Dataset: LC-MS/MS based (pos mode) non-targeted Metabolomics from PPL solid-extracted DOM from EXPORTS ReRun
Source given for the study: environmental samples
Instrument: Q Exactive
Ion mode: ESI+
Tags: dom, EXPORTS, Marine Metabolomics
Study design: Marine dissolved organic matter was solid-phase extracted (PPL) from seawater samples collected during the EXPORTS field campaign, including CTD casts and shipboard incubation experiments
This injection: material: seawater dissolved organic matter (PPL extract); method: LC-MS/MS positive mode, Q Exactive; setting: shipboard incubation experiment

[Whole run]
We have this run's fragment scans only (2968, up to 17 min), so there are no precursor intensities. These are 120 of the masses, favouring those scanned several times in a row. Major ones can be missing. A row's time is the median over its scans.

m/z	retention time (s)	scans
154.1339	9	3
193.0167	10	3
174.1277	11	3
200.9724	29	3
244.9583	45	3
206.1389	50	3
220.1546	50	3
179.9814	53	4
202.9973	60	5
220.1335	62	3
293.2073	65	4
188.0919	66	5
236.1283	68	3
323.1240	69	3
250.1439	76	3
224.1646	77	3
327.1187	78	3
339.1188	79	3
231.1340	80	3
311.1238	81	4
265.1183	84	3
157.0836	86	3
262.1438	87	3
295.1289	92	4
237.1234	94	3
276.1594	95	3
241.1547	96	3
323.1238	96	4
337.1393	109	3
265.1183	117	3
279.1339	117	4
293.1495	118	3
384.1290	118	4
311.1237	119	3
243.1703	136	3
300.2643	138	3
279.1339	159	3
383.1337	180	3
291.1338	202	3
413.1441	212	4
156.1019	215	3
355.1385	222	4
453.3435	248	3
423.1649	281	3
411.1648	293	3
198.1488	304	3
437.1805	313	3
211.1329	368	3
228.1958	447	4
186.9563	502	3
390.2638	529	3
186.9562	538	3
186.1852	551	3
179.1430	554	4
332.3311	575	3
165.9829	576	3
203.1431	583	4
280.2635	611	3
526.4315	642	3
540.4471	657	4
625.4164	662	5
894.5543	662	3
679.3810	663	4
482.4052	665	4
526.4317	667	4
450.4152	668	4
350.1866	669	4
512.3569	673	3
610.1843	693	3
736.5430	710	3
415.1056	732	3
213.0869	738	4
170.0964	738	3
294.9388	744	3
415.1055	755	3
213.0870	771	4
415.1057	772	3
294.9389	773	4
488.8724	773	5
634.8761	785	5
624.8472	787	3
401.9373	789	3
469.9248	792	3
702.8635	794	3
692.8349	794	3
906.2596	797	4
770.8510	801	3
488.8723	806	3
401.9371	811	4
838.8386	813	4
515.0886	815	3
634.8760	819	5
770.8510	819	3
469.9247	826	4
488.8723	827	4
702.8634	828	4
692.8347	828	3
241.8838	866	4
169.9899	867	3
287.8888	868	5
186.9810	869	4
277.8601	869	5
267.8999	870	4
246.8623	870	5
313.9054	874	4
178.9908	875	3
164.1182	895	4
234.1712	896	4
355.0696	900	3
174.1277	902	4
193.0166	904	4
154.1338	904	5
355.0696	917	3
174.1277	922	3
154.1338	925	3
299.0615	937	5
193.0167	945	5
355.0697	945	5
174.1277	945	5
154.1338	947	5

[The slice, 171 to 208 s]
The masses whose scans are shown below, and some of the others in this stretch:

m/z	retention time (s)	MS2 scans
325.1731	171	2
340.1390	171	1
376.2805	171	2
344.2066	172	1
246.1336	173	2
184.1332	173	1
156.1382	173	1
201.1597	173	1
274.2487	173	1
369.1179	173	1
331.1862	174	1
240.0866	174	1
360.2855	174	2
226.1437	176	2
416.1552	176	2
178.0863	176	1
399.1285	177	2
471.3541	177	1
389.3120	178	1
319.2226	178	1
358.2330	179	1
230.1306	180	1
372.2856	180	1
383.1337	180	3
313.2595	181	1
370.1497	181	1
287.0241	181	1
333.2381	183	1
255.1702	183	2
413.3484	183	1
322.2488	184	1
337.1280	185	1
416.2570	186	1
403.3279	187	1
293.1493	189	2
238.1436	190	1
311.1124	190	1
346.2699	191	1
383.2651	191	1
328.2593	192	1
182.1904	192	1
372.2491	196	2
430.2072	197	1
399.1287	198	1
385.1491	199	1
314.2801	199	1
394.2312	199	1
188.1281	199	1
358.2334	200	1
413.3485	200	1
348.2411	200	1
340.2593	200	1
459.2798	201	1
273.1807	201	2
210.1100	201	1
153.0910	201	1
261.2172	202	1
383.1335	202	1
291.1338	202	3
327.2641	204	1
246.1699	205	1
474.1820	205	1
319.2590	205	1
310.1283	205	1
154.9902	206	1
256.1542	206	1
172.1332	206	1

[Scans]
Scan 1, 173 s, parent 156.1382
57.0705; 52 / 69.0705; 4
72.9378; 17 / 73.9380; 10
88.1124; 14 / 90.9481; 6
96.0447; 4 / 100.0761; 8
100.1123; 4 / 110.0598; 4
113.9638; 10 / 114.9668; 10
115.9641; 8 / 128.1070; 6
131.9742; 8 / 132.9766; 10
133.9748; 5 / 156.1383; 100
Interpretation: Ion C9H18NO+, likely [M+H]+ of C9H17NO; structure open. (p = 0.84).
Assigned peaks:
  57.0705 = C4H9+ (loss of C5H9NO)
  69.0705 = C5H9+ (loss of C4H9NO)
  88.1124 = C5H14N+ (loss of C4H4O)
  100.0761 = C5H10NO+ (loss of C4H8)
  100.1123 = C6H14N+ (loss of C3H4O)
  128.1070 = C7H14NO+ (loss of C2H4)
  156.1383 = C9H18NO+ precursor

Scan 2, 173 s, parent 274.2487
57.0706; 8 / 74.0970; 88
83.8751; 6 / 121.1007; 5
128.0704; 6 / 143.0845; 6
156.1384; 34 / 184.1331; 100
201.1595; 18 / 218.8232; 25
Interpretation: Small ions: 156.1384 C9H18NO+, 74.0970 C4H12N+.

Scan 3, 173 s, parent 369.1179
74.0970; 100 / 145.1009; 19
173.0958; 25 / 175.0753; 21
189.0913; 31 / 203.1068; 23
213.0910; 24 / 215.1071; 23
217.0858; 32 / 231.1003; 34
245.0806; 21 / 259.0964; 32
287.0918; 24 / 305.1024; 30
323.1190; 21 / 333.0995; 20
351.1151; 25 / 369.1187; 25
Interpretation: Ion C17H21O9+, likely [M+H]+ of C17H20O9; structure open. (p = 0.84).
Assigned peaks:
  145.1009 = C11H13+
  173.0958 = C12H13O+
  175.0753 = C11H11O2+
  189.0913 = C12H13O2+
  203.1068 = C13H15O2+
  213.0910 = C14H13O2+
  215.1071 = C14H15O2+
  217.0858 = C13H13O3+
  245.0806 = C14H13O4+
  259.0964 = C15H15O4+
  287.0918 = C16H15O5+
  305.1024 = C16H17O6+ (loss of CH2O2 + H2O)
  369.1187 = C17H21O9+ precursor

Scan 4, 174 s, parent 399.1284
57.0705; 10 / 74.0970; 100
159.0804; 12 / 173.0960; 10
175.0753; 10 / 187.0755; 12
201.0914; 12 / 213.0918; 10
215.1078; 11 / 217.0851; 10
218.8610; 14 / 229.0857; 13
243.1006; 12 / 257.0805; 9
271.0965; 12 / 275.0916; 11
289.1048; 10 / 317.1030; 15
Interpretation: Ion C18H23O10+, likely [M+H]+ of C18H22O10; structure open.

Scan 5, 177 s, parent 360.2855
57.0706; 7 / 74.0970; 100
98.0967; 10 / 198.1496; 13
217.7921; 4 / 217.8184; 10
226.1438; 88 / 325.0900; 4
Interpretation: Small ions: 98.0967 C6H12N+, 74.0970 C4H12N+. Candidate ion formulas, none certain: C18H38N3O4+, score 0.25.

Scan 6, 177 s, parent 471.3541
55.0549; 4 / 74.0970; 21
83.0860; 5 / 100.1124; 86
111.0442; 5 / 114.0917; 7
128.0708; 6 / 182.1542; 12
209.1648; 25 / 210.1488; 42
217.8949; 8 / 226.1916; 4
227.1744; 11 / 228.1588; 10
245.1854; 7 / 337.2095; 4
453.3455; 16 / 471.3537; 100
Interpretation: Tentatively NCCCCCCNC(=O)CCCCC(=O)NCCCCCCNC(=O)CCCCC(=O)O or a related isomer (C24H46N4O5, [M+H]+). (p = 0.52).
Assigned peaks:
  55.0549 = C4H7+
  74.0970 = C4H12N+
  83.0860 = C6H11+
  100.1124 = C6H14N+
  111.0442 = C6H7O2+
  114.0917 = C6H12NO+
  128.0708 = C6H10NO2+
  182.1542 = C11H20NO+
  209.1648 = C12H21N2O+
  210.1488 = C12H20NO2+
  226.1916 = C12H24N3O+
  453.3455 = C24H45N4O4+ (loss of H2O)
  471.3537 = C24H47N4O5+ precursor
Candidates for C24H46N4O5 [M+H]+, with the chance of each:
  NCCCCCCNC(=O)CCCCC(=O)NCCCCCCNC(=O)CCCCC(=O)O 0.40
  not listed 0.60

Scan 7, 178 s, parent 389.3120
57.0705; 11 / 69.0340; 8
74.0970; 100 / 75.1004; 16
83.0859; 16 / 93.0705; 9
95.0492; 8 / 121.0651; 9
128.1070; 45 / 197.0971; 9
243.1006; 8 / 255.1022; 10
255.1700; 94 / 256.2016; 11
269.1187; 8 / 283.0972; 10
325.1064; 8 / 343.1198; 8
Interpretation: Ion formula probably C19H41N4O4+. This ion alone may not settle the call. (p = 0.89).
Assigned peaks:
  57.0705 = C4H9+
  69.0340 = C4H5O+
  74.0970 = C4H12N+
  83.0859 = C6H11+
  93.0705 = C7H9+
  95.0492 = C6H7O+
  121.0651 = C8H9O+
  128.1070 = C7H14NO+
  197.0971 = C14H13O+
  256.2016 = C13H26N3O2+

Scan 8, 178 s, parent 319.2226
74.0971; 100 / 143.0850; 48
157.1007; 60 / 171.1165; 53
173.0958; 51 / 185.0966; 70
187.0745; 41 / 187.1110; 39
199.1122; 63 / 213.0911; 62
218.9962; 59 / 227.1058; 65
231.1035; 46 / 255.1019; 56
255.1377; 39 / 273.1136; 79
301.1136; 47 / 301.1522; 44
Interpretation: Ion formula probably C15H31N2O5+. This ion alone may not settle the call.

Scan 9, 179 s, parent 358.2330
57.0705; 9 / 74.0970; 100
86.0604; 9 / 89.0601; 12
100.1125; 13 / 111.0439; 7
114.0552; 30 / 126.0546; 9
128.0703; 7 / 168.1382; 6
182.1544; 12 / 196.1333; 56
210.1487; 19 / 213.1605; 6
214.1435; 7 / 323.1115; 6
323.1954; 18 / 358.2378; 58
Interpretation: Candidate ion formulas, none certain: C17H32N3O5+, score 0.50. Top candidate: [M+H]+ of C17H31N3O5. Assuming C17H32N3O5+: assigned ions: 214.1435 C11H20NO3+, 213.1605 C11H21N2O2+, 210.1487 C12H20NO2+, 196.1333 C11H18NO2+, 182.1544 C11H20NO+, 168.1382 C10H18NO+, 128.0703 C6H10NO2+, 126.0546 C6H8NO2+, 114.0552 C5H8NO2+, 111.0439 C6H7O2+, 100.1125 C6H14N+, 86.0604 C4H8NO+, 74.0970 C4H12N+, 57.0705 C4H9+.

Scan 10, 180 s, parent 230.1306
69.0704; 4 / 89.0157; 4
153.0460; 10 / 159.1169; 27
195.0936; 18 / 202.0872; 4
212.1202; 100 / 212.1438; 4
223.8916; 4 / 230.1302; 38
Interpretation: Mass differences fit H2O to 212.1202, H2O + NH3 to 195.0936. Small ions: 159.1169 C12H15+. Candidate ion formulas, none certain: C12H21ClNO+, score 0.23.

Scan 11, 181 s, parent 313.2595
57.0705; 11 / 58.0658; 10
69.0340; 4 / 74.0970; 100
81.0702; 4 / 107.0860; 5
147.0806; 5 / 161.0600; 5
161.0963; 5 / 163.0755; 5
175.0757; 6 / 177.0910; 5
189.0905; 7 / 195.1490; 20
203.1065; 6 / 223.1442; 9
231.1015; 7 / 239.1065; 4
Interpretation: Small ions: 107.0860 C8H11+, 74.0970 C4H12N+, 57.0705 C4H9+. Candidate ion formulas, none certain: C16H33N4O2+, score 0.15.

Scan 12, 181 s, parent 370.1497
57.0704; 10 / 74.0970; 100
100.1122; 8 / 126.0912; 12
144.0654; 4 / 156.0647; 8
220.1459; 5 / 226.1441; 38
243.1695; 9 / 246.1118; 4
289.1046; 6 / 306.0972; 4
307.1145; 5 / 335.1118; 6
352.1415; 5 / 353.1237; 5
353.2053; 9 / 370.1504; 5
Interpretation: Ion formula probably C17H24NO8+. This scan alone may not settle the call. (p = 0.84).
Assigned peaks:
  57.0704 = C4H9+
  74.0970 = C4H12N+
  100.1122 = C6H14N+
  126.0912 = C7H12NO+
  144.0654 = C6H10NO3+
  226.1441 = C12H20NO3+
  306.0972 = C15H16NO6+
  353.1237 = C17H21O8+ (loss of NH3)
  370.1504 = C17H24NO8+ precursor

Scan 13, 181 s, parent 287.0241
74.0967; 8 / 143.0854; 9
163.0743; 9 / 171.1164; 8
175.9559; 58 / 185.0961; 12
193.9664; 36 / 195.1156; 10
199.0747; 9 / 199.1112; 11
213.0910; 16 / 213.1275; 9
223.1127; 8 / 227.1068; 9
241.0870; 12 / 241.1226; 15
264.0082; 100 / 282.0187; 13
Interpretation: Small ions: 74.0967 C4H12N+.

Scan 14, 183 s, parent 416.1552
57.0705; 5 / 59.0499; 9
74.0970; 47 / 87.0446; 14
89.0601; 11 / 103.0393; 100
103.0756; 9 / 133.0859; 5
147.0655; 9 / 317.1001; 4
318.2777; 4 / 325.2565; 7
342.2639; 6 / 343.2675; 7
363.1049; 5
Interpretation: Appears at about the same time as scan 4, and the two masses fit one molecule, C18H22O10, as [M+H]+ there and [M+NH4]+ here. That would make the ion C18H26NO10+.
Assigned peaks:
  57.0705 = C4H9+
  59.0499 = C3H7O+
  87.0446 = C4H7O2+
  89.0601 = C4H9O2+
  103.0393 = C4H7O3+
  103.0756 = C5H11O2+
  133.0859 = C6H13O3+
  147.0655 = C6H11O4+

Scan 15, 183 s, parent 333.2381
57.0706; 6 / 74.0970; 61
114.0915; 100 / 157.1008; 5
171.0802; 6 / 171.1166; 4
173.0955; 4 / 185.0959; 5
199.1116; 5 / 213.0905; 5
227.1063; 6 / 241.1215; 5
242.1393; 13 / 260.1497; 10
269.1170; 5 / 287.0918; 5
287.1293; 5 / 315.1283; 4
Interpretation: Ion C16H33N2O5+, likely [M+NH4]+ of C16H29NO5; structure open. This scan alone may not settle the call. (p = 0.81).
Assigned peaks:
  57.0706 = C4H9+
  74.0970 = C4H12N+
  114.0915 = C6H12NO+
  157.1008 = C12H13+
  171.0802 = C12H11O+
  171.1166 = C13H15+
  260.1497 = C12H22NO5+ (loss of C4H11N)

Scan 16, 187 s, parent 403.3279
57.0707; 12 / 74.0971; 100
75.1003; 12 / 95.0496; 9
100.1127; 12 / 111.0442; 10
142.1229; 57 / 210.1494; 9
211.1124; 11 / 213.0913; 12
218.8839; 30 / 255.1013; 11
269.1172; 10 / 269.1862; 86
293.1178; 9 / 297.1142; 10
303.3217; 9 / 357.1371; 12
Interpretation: Small ions: 142.1229 C8H16NO+, 111.0442 C6H7O2+, 100.1127 C6H14N+, 95.0496 C6H7O+, 74.0971 C4H12N+.

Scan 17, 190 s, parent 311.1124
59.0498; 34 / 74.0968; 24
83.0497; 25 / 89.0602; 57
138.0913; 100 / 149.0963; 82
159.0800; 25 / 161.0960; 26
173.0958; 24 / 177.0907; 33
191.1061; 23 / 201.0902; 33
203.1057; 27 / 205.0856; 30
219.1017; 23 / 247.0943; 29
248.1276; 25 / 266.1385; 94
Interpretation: Ion C15H19O7+, likely [M+H]+ of C15H18O7; structure open. (p = 0.98).
Assigned peaks:
  59.0498 = C3H7O+
  83.0497 = C5H7O+
  89.0602 = C4H9O2+
  149.0963 = C10H13O+
  159.0800 = C11H11O+
  161.0960 = C11H13O+
  173.0958 = C12H13O+
  177.0907 = C11H13O2+
  205.0856 = C12H13O3+
  219.1017 = C13H15O3+ (loss of C2H4O4)

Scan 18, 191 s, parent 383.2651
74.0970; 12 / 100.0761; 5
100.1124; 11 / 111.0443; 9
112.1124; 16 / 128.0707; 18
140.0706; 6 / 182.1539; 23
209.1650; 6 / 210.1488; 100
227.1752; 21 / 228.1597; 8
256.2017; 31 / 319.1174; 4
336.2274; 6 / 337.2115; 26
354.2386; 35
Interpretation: Ion C19H35N4O4+, likely [M+H]+ of C19H34N4O4; structure open. (p = 0.86).
Assigned peaks:
  74.0970 = C4H12N+
  100.0761 = C5H10NO+
  100.1124 = C6H14N+
  111.0443 = C6H7O2+
  112.1124 = C7H14N+
  128.0707 = C6H10NO2+
  140.0706 = C7H10NO2+
  182.1539 = C11H20NO+
  209.1650 = C12H21N2O+
  210.1488 = C12H20NO2+
  227.1752 = C12H23N2O2+
  228.1597 = C12H22NO3+
  256.2017 = C13H26N3O2+
  354.2386 = C18H32N3O4+ (loss of CH3N)

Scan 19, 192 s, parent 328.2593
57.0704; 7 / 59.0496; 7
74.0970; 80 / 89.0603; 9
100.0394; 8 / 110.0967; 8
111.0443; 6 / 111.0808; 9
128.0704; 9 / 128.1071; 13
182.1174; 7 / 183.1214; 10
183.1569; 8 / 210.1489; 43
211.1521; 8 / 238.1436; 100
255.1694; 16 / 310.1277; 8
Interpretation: Small ions: 128.1071 C7H14NO+, 111.0808 C7H11O+, 111.0443 C6H7O2+, 110.0967 C7H12N+, 100.0394 C4H6NO2+, 89.0603 C4H9O2+, 74.0970 C4H12N+, 59.0496 C3H7O+, 57.0704 C4H9+.

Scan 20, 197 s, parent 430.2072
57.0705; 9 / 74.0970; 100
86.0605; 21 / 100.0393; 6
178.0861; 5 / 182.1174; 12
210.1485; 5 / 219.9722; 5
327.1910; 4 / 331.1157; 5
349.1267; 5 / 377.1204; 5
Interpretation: Small ions: 100.0393 C4H6NO2+, 86.0605 C4H8NO+, 74.0970 C4H12N+.

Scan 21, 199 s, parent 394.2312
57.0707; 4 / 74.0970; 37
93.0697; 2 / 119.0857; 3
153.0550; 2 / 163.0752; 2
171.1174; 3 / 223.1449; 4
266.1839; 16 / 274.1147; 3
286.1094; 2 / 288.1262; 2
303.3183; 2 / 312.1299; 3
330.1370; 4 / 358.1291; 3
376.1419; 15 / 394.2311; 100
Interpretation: Ion formula probably C18H33N3NaO5+. (p = 0.53).
Assigned peaks:
  57.0707 = C4H9+
  74.0970 = C4H12N+
  93.0697 = C7H9+
  119.0857 = C9H11+
  153.0550 = C8H9O3+
  163.0752 = C10H11O2+
  171.1174 = C13H15+
  223.1449 = C12H19N2O2+
  266.1839 = C12H25N3NaO2+
  394.2311 = C18H33N3NaO5+ precursor

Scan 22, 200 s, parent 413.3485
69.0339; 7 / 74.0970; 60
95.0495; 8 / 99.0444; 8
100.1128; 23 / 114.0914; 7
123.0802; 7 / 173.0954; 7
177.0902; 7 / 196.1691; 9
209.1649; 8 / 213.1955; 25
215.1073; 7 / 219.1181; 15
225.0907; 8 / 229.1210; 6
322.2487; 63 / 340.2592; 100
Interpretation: Ion formula probably C22H45N4O3+.

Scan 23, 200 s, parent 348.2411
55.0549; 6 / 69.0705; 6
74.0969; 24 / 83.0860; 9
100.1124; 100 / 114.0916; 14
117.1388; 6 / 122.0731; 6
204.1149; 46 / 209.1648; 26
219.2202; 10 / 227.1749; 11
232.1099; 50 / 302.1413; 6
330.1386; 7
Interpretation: Small ions: 117.1388 C6H17N2+, 114.0916 C6H12NO+, 100.1124 C6H14N+, 83.0860 C6H11+, 74.0969 C4H12N+, 69.0705 C5H9+.

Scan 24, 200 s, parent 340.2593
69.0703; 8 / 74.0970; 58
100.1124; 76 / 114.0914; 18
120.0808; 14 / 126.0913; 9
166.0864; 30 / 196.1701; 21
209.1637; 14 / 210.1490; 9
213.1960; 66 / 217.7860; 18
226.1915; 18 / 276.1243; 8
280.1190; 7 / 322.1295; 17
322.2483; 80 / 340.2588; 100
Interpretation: Ion C18H34N3O3+, likely [M+H]+ of C18H33N3O3; structure open. (p = 0.77).
Assigned peaks:
  69.0703 = C5H9+
  74.0970 = C4H12N+
  100.1124 = C6H14N+
  114.0914 = C6H12NO+
  120.0808 = C8H10N+
  126.0913 = C7H12NO+
  166.0864 = C9H12NO2+
  196.1701 = C12H22NO+
  210.1490 = C12H20NO2+
  213.1960 = C12H25N2O+
  226.1915 = C12H24N3O+
  340.2588 = C18H34N3O3+ precursor

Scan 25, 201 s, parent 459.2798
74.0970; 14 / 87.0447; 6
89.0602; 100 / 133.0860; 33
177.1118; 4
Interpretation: Likely decaethylene glycol, OCCOCCOCCOCCOCCOCCOCCOCCOCCOCCO (C20H42O11, [M+H]+). (p = 0.90).
Assigned peaks:
  87.0447 = C4H7O2+
  89.0602 = C4H9O2+
  133.0860 = C6H13O3+
  177.1118 = C8H17O4+
Candidates for C20H42O11 [M+H]+, with the chance of each:
  decaethylene glycol, OCCOCCOCCOCCOCCOCCOCCOCCOCCOCCO 0.90
  not listed 0.10

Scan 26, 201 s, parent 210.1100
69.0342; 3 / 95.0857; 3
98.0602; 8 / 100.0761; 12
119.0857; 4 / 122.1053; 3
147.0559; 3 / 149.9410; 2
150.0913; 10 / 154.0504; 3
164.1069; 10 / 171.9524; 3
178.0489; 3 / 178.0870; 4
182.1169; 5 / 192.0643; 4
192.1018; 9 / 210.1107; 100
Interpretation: The ion is C9H17NNaO3+. This ion alone may not settle the call.

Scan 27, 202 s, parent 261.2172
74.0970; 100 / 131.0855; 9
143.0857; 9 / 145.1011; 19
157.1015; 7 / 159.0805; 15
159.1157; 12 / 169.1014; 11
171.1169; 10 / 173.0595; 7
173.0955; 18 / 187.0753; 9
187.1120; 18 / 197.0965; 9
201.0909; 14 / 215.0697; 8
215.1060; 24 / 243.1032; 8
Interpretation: Small ions: 74.0970 C4H12N+.

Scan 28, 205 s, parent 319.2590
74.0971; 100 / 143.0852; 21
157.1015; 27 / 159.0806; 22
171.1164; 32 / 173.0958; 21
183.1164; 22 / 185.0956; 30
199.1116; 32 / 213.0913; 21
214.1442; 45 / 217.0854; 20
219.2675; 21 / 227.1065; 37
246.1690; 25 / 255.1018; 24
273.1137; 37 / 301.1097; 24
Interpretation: Small ions: 74.0971 C4H12N+.

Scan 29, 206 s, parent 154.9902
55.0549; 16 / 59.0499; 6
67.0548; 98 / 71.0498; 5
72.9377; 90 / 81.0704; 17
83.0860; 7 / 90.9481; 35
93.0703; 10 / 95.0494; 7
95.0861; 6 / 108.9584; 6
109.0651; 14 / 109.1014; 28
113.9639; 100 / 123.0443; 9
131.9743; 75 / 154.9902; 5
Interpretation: Likely iron adduct ion: FeC4H7N2O+. (p = 0.95)

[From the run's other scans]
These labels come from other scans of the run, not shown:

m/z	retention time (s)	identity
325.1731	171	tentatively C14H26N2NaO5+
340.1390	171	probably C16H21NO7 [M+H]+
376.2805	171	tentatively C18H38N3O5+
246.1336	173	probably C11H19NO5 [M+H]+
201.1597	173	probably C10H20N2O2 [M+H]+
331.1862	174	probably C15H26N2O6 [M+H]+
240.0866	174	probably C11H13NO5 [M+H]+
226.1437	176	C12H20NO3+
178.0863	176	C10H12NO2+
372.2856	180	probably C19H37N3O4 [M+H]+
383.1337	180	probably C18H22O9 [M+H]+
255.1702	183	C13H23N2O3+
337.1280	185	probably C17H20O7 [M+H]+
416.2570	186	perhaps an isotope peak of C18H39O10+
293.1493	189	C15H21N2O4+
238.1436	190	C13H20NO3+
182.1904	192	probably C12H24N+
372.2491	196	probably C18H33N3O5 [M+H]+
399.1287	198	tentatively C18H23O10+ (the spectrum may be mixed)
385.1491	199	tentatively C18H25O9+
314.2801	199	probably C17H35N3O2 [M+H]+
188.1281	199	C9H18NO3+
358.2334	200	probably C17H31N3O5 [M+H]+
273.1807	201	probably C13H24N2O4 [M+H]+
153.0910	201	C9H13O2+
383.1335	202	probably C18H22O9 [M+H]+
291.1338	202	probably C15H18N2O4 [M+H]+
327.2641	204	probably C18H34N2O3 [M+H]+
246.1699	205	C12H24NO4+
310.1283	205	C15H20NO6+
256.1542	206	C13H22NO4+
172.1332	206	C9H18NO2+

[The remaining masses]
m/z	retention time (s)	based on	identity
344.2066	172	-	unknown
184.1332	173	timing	probably [M+H-NH3]+ of the molecule that gives 201.1597 (C10H20N2O2)
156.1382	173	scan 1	probably C9H17NO [M+H]+
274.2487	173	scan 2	unknown
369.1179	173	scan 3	probably C17H20O9 [M+H]+
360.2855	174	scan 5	unknown
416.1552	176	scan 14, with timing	probably [M+NH4]+ of the molecule that gives 399.1285 (C18H22O10)
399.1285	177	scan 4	probably C18H22O10 [M+H]+
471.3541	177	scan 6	tentatively NCCCCCCNC(=O)CCCCC(=O)NCCCCCCNC(=O)CCCCC(=O)O or an isomer, C24H46N4O5 [M+H]+, usually a lab contaminant
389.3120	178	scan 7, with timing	probably [M+NH4]+ of the molecule that gives 372.2856 (C19H37N3O4)
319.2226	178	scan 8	tentatively C15H31N2O5+
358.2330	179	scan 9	unknown
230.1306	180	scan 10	unknown
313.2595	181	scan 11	unknown
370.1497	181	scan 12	tentatively C17H24NO8+
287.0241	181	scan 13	unknown
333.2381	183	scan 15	probably C16H29NO5 [M+NH4]+
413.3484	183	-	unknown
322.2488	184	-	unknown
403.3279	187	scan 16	unknown
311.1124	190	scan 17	probably C15H18O7 [M+H]+
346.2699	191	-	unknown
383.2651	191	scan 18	probably C19H34N4O4 [M+H]+
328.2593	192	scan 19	unknown
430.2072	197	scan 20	unknown
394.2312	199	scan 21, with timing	probably [M+Na]+ of the molecule that gives 372.2491 (C18H33N3O5)
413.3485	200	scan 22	tentatively C22H45N4O3+
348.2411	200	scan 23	unknown
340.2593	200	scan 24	probably C18H33N3O3 [M+H]+
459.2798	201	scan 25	likely decaethylene glycol, C20H42O11 [M+H]+, usually a lab contaminant
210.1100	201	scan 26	probably C9H17NNaO3+
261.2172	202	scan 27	unknown
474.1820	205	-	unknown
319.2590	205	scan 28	unknown
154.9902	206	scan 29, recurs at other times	probably an iron adduct ion (perhaps background, or a peak's tail)

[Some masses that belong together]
- At 173 s, 2 masses probably come from one molecule, C10H20N2O2: 201.1597 [M+H]+ and 184.1332 [M+H-NH3]+.
- At 177 s, 2 masses probably come from one molecule, C18H22O10: 399.1285 [M+H]+ and 416.1552 [M+NH4]+.
- At 180 s, 2 masses probably come from one molecule, C19H37N3O4: 372.2856 [M+H]+ and 389.3120 [M+NH4]+.
- At 196 s, 2 masses probably come from one molecule, C18H33N3O5: 372.2491 [M+H]+ and 394.2312 [M+Na]+.